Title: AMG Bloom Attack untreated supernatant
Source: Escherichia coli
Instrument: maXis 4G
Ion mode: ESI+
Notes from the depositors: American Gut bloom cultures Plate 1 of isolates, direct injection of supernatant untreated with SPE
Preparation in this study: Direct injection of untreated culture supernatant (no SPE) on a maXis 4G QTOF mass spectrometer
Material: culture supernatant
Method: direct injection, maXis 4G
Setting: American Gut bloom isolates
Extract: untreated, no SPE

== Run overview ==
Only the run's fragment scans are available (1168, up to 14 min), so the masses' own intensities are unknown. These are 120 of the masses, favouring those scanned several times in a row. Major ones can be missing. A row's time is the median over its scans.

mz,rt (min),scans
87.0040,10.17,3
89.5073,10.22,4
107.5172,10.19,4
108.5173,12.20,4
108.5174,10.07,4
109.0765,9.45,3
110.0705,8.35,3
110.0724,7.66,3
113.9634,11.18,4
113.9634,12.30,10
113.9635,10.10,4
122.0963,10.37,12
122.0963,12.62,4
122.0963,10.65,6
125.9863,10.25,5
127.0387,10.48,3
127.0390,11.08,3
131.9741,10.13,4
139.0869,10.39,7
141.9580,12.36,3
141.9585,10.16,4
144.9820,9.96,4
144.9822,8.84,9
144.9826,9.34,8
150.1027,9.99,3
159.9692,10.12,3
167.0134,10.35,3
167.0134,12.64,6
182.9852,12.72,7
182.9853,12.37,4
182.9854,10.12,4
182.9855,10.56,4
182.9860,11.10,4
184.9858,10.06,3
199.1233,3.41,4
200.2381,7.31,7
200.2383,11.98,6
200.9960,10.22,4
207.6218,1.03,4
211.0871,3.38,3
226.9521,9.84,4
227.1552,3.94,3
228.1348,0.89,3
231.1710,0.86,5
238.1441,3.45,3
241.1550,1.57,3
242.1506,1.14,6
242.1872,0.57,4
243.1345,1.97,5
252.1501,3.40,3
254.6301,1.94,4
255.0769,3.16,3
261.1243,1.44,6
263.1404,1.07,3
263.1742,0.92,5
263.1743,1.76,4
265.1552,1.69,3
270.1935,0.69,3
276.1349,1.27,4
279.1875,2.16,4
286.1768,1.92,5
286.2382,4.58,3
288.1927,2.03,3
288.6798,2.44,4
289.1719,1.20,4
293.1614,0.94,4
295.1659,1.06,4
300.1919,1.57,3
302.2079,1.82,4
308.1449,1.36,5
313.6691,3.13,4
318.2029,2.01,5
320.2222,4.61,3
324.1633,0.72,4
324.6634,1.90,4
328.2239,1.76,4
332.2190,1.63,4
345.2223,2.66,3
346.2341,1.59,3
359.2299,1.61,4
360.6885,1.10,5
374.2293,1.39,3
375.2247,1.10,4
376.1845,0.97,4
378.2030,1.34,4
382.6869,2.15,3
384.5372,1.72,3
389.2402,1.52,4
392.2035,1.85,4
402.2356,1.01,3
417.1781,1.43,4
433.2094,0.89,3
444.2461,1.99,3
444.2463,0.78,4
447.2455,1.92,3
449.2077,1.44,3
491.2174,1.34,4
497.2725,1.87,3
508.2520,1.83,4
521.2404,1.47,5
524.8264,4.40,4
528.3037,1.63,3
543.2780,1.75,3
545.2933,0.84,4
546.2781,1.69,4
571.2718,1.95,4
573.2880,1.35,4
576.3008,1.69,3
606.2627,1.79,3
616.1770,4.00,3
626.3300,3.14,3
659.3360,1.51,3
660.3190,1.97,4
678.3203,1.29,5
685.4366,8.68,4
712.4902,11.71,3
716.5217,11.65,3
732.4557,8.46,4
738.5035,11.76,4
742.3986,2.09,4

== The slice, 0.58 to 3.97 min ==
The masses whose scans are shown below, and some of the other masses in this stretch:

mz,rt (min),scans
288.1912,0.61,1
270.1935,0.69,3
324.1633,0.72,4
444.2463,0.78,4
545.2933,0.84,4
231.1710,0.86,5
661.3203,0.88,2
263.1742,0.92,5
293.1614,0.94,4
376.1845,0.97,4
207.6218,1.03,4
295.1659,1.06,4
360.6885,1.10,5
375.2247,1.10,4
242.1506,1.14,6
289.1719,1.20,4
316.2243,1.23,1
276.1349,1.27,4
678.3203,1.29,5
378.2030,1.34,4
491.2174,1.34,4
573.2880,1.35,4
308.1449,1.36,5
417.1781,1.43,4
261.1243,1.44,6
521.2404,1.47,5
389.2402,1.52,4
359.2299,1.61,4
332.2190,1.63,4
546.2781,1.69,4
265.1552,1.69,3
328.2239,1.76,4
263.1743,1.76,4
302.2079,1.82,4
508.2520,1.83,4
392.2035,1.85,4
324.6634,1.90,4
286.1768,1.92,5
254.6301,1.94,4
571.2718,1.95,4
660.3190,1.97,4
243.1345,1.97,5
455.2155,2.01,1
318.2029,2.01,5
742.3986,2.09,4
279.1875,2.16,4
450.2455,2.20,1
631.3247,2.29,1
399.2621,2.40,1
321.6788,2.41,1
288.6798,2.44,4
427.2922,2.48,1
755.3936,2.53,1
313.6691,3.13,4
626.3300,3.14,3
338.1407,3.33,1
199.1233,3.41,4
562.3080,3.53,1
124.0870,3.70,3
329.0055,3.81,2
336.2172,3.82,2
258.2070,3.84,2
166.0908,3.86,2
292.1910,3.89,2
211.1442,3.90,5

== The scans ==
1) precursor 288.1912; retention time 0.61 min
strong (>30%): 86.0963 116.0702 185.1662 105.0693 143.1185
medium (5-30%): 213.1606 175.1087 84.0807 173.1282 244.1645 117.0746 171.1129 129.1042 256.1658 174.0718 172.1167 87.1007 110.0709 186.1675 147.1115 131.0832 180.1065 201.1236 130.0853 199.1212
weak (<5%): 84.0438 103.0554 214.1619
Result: Small ions: 171.1129 C8H15N2O2+, 143.1185 C7H15N2O+, 116.0702 C5H10NO2+, 110.0709 C5H8N3+, 105.0693 C8H9+, 86.0963 C5H12N+, 84.0807 C5H10N+. Commonly read as 86.0963 (leucine or isoleucine immonium), 84.0807 (lysine or pipecolate immonium), though other structures fit.

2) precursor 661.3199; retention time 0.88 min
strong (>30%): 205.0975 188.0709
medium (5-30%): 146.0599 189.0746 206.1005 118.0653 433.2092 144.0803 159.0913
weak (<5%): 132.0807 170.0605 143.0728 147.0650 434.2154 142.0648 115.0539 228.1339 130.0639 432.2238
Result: Small ions: 159.0913 C10H11N2+, 144.0803 C10H10N+, 118.0653 C8H8N+.

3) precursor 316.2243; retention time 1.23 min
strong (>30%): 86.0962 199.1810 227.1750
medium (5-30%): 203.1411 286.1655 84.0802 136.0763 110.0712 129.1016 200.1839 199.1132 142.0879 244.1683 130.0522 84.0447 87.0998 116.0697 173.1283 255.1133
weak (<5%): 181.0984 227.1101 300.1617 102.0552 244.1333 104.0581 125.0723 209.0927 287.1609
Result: Tentative composition C15H30N3O4+. This scan alone may not settle the call. (p = 0.74).
Peak formulas, by exact mass:
227.1750 C12H23N2O2+ loss of C3H7NO2
203.1411 C12H17N3+•
199.1810 C11H23N2O+ loss of C4H7NO3
173.1283 C8H17N2O2+ loss of C7H13NO2
136.0763 C8H10NO+
129.1016 C6H13N2O+ loss of C9H17NO3
116.0697 C5H10NO2+
110.0712 C5H8N3+
86.0962 C5H12N+
84.0802 C5H10N+
84.0447 C4H6NO+
Candidates for C15H29N3O4 [M+H]+, with the chance of each:
Ile-Ile-Ala, CCC(C)C(N)C(=O)NC(C(=O)NC(C)C(=O)O)C(C)CC, p=6%
Leu-Leu-Ala, CC(C)CC(N)C(=O)NC(CC(C)C)C(=O)NC(C)C(=O)O, p=4%
Ile-Leu-Ala, CCC(C)C(N)C(=O)NC(CC(C)C)C(=O)NC(C)C(=O)O, p=4%
Leu-Ile-Ala, CCC(C)C(NC(=O)C(N)CC(C)C)C(=O)NC(C)C(=O)O, p=3%
none of these, p=83%

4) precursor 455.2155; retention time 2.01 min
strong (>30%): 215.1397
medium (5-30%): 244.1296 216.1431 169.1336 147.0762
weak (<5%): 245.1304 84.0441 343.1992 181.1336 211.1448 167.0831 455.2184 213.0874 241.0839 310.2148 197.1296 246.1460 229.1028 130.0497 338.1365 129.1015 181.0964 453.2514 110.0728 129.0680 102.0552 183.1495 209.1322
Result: C20H31N4O8+; most likely C20H30N4O8 as [M+H]+. No structure assigned. (p = 0.89).
Peak formulas, by exact mass:
455.2184 C20H31N4O8+ precursor
244.1296 C10H18N3O4+
215.1397 C10H19N2O3+
181.1336 C10H17N2O+
169.1336 C9H17N2O+
147.0762 C5H11N2O3+
84.0441 C4H6NO+
Candidates for C20H30N4O8 [M+H]+, with the chance of each:
CC(C)C(NC(=O)C1CCCN1C(=O)C(CCC(=O)O)NC(=O)C1CCC(=O)N1)C(=O)O (in silico), p=16%
none of these, p=84%

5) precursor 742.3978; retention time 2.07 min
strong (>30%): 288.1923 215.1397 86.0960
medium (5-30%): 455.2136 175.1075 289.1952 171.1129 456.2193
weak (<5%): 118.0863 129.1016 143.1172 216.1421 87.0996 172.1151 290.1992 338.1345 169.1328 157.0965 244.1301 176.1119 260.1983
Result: Small ions: 171.1129 C8H15N2O2+, 86.0960 C5H12N+. Commonly read as 86.0960 (leucine or isoleucine immonium), though other structures fit.

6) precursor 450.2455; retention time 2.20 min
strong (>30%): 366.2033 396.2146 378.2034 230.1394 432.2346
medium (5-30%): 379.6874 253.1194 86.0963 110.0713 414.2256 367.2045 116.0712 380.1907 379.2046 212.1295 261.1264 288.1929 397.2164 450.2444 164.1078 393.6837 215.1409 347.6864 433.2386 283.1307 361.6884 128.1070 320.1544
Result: Tentative composition C19H36N3O9+. (p = 0.60).
Peak formulas, by exact mass:
450.2444 C19H36N3O9+ precursor
432.2346 C19H34N3O8+ loss of H2O
396.2146 C19H30N3O6+ loss of 3 H2O
380.1907 C16H30NO9+ loss of C3H6N2
378.2034 C19H28N3O5+
366.2033 C18H28N3O5+
230.1394 C11H20NO4+
164.1078 C10H14NO+
128.1070 C7H14NO+
116.0712 C5H10NO2+
110.0713 C5H8N3+
86.0963 C5H12N+
Candidates for C19H35N3O9 [M+H]+, with the chance of each:
CC(C)CC(NCC(=O)C(O)C(O)C(O)CO)C(=O)NCC(=O)NC(C(=O)O)C(C)C (in silico), p=6%
CCC(C)C(NCC(=O)C(O)C(O)C(O)CO)C(=O)NCC(=O)NC(C(=O)O)C(C)C (in silico), p=4%
none of these, p=90%

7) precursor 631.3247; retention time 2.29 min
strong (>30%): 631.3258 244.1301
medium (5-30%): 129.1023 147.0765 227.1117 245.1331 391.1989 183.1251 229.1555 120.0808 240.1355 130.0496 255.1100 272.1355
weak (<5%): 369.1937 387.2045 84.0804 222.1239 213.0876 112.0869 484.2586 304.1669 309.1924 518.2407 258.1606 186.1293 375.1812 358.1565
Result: Small ions: 147.0765 C5H11N2O3+, 130.0496 C5H8NO3+, 129.1023 C6H13N2O+, 120.0808 C8H10N+, 84.0804 C5H10N+. Formula candidates: C34H43N6O6+, score 0.10.

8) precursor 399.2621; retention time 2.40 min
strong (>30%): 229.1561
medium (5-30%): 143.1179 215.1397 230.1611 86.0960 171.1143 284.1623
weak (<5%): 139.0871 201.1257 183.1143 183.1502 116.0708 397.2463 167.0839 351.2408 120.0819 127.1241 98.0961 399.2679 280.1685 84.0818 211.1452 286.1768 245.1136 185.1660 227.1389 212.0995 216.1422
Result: The ion is C19H35N4O5+. This scan alone may not settle the call.

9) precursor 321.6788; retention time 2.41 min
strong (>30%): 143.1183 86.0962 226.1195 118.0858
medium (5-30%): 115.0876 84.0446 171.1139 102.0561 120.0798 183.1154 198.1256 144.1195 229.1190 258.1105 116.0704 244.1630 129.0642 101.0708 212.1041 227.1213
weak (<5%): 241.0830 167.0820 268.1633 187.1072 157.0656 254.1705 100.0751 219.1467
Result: Small ions: 118.0858 C5H12NO2+, 116.0704 C5H10NO2+, 101.0708 C4H9N2O+, 86.0962 C5H12N+, 84.0446 C4H6NO+. Commonly read as 86.0962 (leucine or isoleucine immonium), 84.0446 (glutamate or glutamine fragment), though other structures fit.

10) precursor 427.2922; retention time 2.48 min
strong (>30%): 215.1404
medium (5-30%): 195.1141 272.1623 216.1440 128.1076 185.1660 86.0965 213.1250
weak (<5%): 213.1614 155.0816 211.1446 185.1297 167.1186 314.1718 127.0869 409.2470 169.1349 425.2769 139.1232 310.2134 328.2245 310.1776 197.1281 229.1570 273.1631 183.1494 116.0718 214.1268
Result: The ion is C21H39N4O5+. This scan alone may not settle the call.

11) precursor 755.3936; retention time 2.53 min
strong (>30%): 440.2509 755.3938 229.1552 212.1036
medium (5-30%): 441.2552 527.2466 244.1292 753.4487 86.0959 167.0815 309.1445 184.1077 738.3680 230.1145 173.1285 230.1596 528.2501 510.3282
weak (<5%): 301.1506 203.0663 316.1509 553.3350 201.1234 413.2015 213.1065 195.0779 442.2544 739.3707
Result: C33H55N8O12+; most likely C33H54N8O12 as [M+H]+. No structure assigned. (p = 0.84).
Peak formulas, by exact mass:
755.3938 C33H55N8O12+ precursor
738.3680 C33H52N7O12+ loss of NH3
527.2466 C22H35N6O9+
309.1445 C15H21N2O5+
244.1292 C10H18N3O4+
229.1552 C11H21N2O3+
212.1036 C9H14N3O3+
203.0663 C7H11N2O5+
184.1077 C8H14N3O2+
173.1285 C8H17N2O2+
167.0815 C8H11N2O2+
86.0959 C5H12N+

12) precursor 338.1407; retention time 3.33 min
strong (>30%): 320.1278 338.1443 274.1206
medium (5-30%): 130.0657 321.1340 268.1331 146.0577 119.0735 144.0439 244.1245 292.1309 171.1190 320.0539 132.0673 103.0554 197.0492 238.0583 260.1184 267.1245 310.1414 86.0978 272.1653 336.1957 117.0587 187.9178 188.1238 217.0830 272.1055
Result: Tentative composition C20H20NO4+. This scan alone may not settle the call. (p = 0.74).
Peak formulas, by exact mass:
320.1278 C20H18NO3+ loss of H2O
274.1206 C16H18O4+•
268.1331 C17H18NO2+ loss of C3H2O2
267.1245 C17H17NO2+•
244.1245 C19H16+•
144.0439 C9H6NO+ loss of C11H14O3
130.0657 C9H8N+
119.0735 C8H9N+•

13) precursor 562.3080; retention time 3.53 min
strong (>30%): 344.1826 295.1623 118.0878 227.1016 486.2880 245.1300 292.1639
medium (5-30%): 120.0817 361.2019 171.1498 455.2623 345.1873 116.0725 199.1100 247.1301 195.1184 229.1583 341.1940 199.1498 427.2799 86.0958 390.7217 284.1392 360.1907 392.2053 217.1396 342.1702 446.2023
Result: Small ions: 171.1498 C9H19N2O+, 86.0958 C5H12N+. Commonly read as 86.0958 (leucine or isoleucine immonium), though other structures fit.

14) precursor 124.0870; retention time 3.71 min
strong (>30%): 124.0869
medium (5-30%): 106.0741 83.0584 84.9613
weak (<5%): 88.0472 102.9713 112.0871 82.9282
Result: Tentative composition C6H10N3+.

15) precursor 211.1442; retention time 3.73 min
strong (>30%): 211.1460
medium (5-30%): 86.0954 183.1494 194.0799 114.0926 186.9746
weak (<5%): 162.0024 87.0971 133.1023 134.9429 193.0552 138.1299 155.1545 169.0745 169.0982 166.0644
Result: Precursor loses CO to 183.1494. Small ions: 155.1545 C9H19N2+.

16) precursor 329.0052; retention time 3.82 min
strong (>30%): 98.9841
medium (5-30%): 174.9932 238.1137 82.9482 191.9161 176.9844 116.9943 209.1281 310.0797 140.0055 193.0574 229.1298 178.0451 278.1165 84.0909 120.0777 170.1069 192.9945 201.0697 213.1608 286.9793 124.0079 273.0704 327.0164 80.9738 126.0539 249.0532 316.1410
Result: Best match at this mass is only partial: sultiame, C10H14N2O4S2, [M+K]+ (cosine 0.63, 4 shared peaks).

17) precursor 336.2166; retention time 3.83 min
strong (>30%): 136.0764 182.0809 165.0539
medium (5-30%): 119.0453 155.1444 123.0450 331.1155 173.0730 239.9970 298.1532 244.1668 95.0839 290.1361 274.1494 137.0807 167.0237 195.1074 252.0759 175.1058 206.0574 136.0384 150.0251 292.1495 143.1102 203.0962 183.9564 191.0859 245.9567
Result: Likely C10:0 N-Acyl Tyrosine, CCCCCCCCCC(=O)NC(Cc1ccc(O)cc1)C(=O)O or a close isomer (C19H29NO4, [M+H]+). (p = 0.75). Class: Carboxylic acids and derivatives.
Peak formulas, by exact mass:
182.0809 C9H12NO3+ loss of C10H18O
165.0539 C9H9O3+ loss of C10H21NO
136.0764 C8H10NO+
136.0384 C7H6NO2+
123.0450 C7H7O2+
Candidates for C19H29NO4 [M+H]+, with the chance of each:
C10:0 N-Acyl Tyrosine, CCCCCCCCCC(=O)NC(Cc1ccc(O)cc1)C(=O)O, p=43%
none of these, p=57%

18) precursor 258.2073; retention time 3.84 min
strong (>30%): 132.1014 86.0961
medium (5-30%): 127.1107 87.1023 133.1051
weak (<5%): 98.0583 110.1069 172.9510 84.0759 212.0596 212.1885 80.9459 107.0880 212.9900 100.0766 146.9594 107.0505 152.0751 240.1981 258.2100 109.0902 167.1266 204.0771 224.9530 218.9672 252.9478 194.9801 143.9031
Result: C14H28NO3+; most likely C14H27NO3 as [M+H]+. No structure assigned. (p = 0.87). Class: Carboxylic acids and derivatives. This scan alone may not settle the call.
Peak formulas, by exact mass:
132.1014 C6H14NO2+ loss of C8H14O
86.0961 C5H12N+ loss of C9H16O3

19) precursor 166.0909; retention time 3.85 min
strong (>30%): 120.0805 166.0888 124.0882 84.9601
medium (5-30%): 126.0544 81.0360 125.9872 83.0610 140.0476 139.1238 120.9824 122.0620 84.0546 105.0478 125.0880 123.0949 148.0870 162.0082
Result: Unknown.

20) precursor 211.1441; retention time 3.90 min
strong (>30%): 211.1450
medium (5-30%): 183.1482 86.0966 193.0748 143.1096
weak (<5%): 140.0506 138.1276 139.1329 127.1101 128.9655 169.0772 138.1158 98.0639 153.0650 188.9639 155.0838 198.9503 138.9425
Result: Tentative composition C11H19N2O2+.

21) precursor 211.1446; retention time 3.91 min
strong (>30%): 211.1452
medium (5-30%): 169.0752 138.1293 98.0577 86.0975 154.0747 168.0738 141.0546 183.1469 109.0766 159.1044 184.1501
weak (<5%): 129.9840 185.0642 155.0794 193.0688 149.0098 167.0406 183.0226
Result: The ion is C11H19N2O2+.

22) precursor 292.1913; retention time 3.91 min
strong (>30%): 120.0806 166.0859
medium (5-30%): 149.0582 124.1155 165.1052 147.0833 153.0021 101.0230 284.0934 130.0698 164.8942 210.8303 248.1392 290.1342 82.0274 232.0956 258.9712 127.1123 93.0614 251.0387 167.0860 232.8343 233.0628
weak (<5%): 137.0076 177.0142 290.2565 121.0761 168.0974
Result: Tentatively Phe-C8:0, CCCCCCCC(=O)NC(Cc1ccccc1)C(=O)O or a related isomer (C17H25NO3, [M+H]+). (p = 0.58). Class: Carboxylic acids and derivatives.
Peak formulas, by exact mass:
166.0859 C9H12NO2+ loss of C8H14O
127.1123 C8H15O+ loss of C9H11NO2
120.0806 C8H10N+ loss of C9H16O3
101.0230 C4H5O3+ loss of C13H21N
Candidates for C17H25NO3 [M+H]+, with the chance of each:
Phe-C8:0, CCCCCCCC(=O)NC(Cc1ccccc1)C(=O)O, p=43%
none of these, p=57%

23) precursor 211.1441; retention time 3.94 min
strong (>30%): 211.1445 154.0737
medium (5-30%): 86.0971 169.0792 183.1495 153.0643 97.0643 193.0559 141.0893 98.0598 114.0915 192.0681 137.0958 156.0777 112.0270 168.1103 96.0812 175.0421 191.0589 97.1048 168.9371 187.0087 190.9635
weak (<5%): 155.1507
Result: Tentatively Cyclo(proline-leucine), CC(C)CC1NC(=O)C2CCCN2C1=O or a related isomer (C11H18N2O2, [M+H]+). (p = 0.60).
Peak formulas, by exact mass:
211.1445 C11H19N2O2+ precursor
183.1495 C10H19N2O+ loss of CO
154.0737 C7H10N2O2+•
137.0958 C9H13O+ loss of C2H6N2O
114.0915 C6H12NO+ loss of C5H7NO
112.0270 C4H4N2O2+•
98.0598 C5H8NO+ loss of C6H11NO
97.0643 C6H9O+ loss of C5H10N2O
96.0812 C6H10N+ loss of C5H9NO2
86.0971 C5H12N+ loss of C6H7NO2
Candidates for C11H18N2O2 [M+H]+, with the chance of each:
Cyclo(proline-leucine), CC(C)CC1NC(=O)C2CCCN2C1=O, p=39%
none of these, p=61%

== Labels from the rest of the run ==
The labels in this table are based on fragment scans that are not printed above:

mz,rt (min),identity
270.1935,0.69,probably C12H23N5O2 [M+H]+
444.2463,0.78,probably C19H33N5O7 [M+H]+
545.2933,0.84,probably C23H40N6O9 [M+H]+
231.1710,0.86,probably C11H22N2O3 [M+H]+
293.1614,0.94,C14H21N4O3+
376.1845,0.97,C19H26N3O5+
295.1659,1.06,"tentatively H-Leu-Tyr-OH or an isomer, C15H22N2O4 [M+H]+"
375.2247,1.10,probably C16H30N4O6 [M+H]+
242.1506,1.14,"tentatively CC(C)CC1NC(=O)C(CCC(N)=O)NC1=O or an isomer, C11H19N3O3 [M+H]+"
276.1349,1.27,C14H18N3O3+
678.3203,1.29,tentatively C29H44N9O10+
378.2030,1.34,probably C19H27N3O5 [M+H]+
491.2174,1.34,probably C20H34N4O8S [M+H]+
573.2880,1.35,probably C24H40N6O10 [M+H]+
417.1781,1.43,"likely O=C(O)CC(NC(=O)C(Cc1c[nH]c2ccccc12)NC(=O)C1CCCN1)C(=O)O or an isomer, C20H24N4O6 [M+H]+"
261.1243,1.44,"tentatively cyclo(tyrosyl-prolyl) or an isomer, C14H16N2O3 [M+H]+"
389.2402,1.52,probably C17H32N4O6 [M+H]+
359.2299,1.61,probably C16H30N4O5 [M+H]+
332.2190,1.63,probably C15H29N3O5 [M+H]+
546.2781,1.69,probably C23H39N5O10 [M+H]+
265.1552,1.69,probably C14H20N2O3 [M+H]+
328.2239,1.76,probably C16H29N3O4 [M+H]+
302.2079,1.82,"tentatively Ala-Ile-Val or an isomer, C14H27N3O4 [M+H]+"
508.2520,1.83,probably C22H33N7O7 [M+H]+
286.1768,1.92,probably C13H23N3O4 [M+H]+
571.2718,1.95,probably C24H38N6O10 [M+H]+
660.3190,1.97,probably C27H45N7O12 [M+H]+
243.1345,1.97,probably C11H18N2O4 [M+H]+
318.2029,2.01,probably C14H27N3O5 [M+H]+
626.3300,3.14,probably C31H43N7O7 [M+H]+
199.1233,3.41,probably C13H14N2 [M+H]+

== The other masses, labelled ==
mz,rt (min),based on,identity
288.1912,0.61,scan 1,unlabelled
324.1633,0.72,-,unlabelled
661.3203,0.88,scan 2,unlabelled
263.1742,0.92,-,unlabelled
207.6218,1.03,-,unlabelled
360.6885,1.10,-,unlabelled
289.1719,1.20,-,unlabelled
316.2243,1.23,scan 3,tentatively C15H30N3O4+
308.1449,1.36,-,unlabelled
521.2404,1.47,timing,probably [2M+H]+ of the molecule that gives 261.1243 (tentatively cyclo(tyrosyl-prolyl) or an isomer)
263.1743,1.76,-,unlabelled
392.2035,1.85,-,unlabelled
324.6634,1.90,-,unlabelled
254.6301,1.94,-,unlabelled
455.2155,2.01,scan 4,probably C20H30N4O8 [M+H]+
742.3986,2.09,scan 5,unlabelled
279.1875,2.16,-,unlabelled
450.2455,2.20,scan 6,tentatively C19H36N3O9+
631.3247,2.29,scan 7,unlabelled
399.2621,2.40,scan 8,probably C19H35N4O5+
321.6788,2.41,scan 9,unlabelled
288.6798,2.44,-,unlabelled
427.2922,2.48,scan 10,probably C21H39N4O5+
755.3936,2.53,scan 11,probably C33H54N8O12 [M+H]+
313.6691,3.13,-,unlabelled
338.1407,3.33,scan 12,tentatively C20H20NO4+
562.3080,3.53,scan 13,unlabelled
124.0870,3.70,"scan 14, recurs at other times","tentatively C6H10N3+ (perhaps background, or a peak's tail)"
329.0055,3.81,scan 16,unlabelled
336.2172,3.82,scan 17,"likely C10:0 N-Acyl Tyrosine or an isomer, C19H29NO4 [M+H]+"
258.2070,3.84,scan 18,probably C14H27NO3 [M+H]+
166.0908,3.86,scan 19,unlabelled
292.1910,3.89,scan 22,"tentatively Phe-C8:0 or an isomer, C17H25NO3 [M+H]+"
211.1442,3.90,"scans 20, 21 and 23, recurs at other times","tentatively Cyclo(proline-leucine) or an isomer, C11H18N2O2 [M+H]+ (perhaps background, or a peak's tail)"

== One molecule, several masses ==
- At 1.44 min, 2 masses probably come from one molecule, tentatively cyclo(tyrosyl-prolyl) or an isomer (C14H16N2O3): 261.1243 [M+H]+ and 521.2404 [2M+H]+.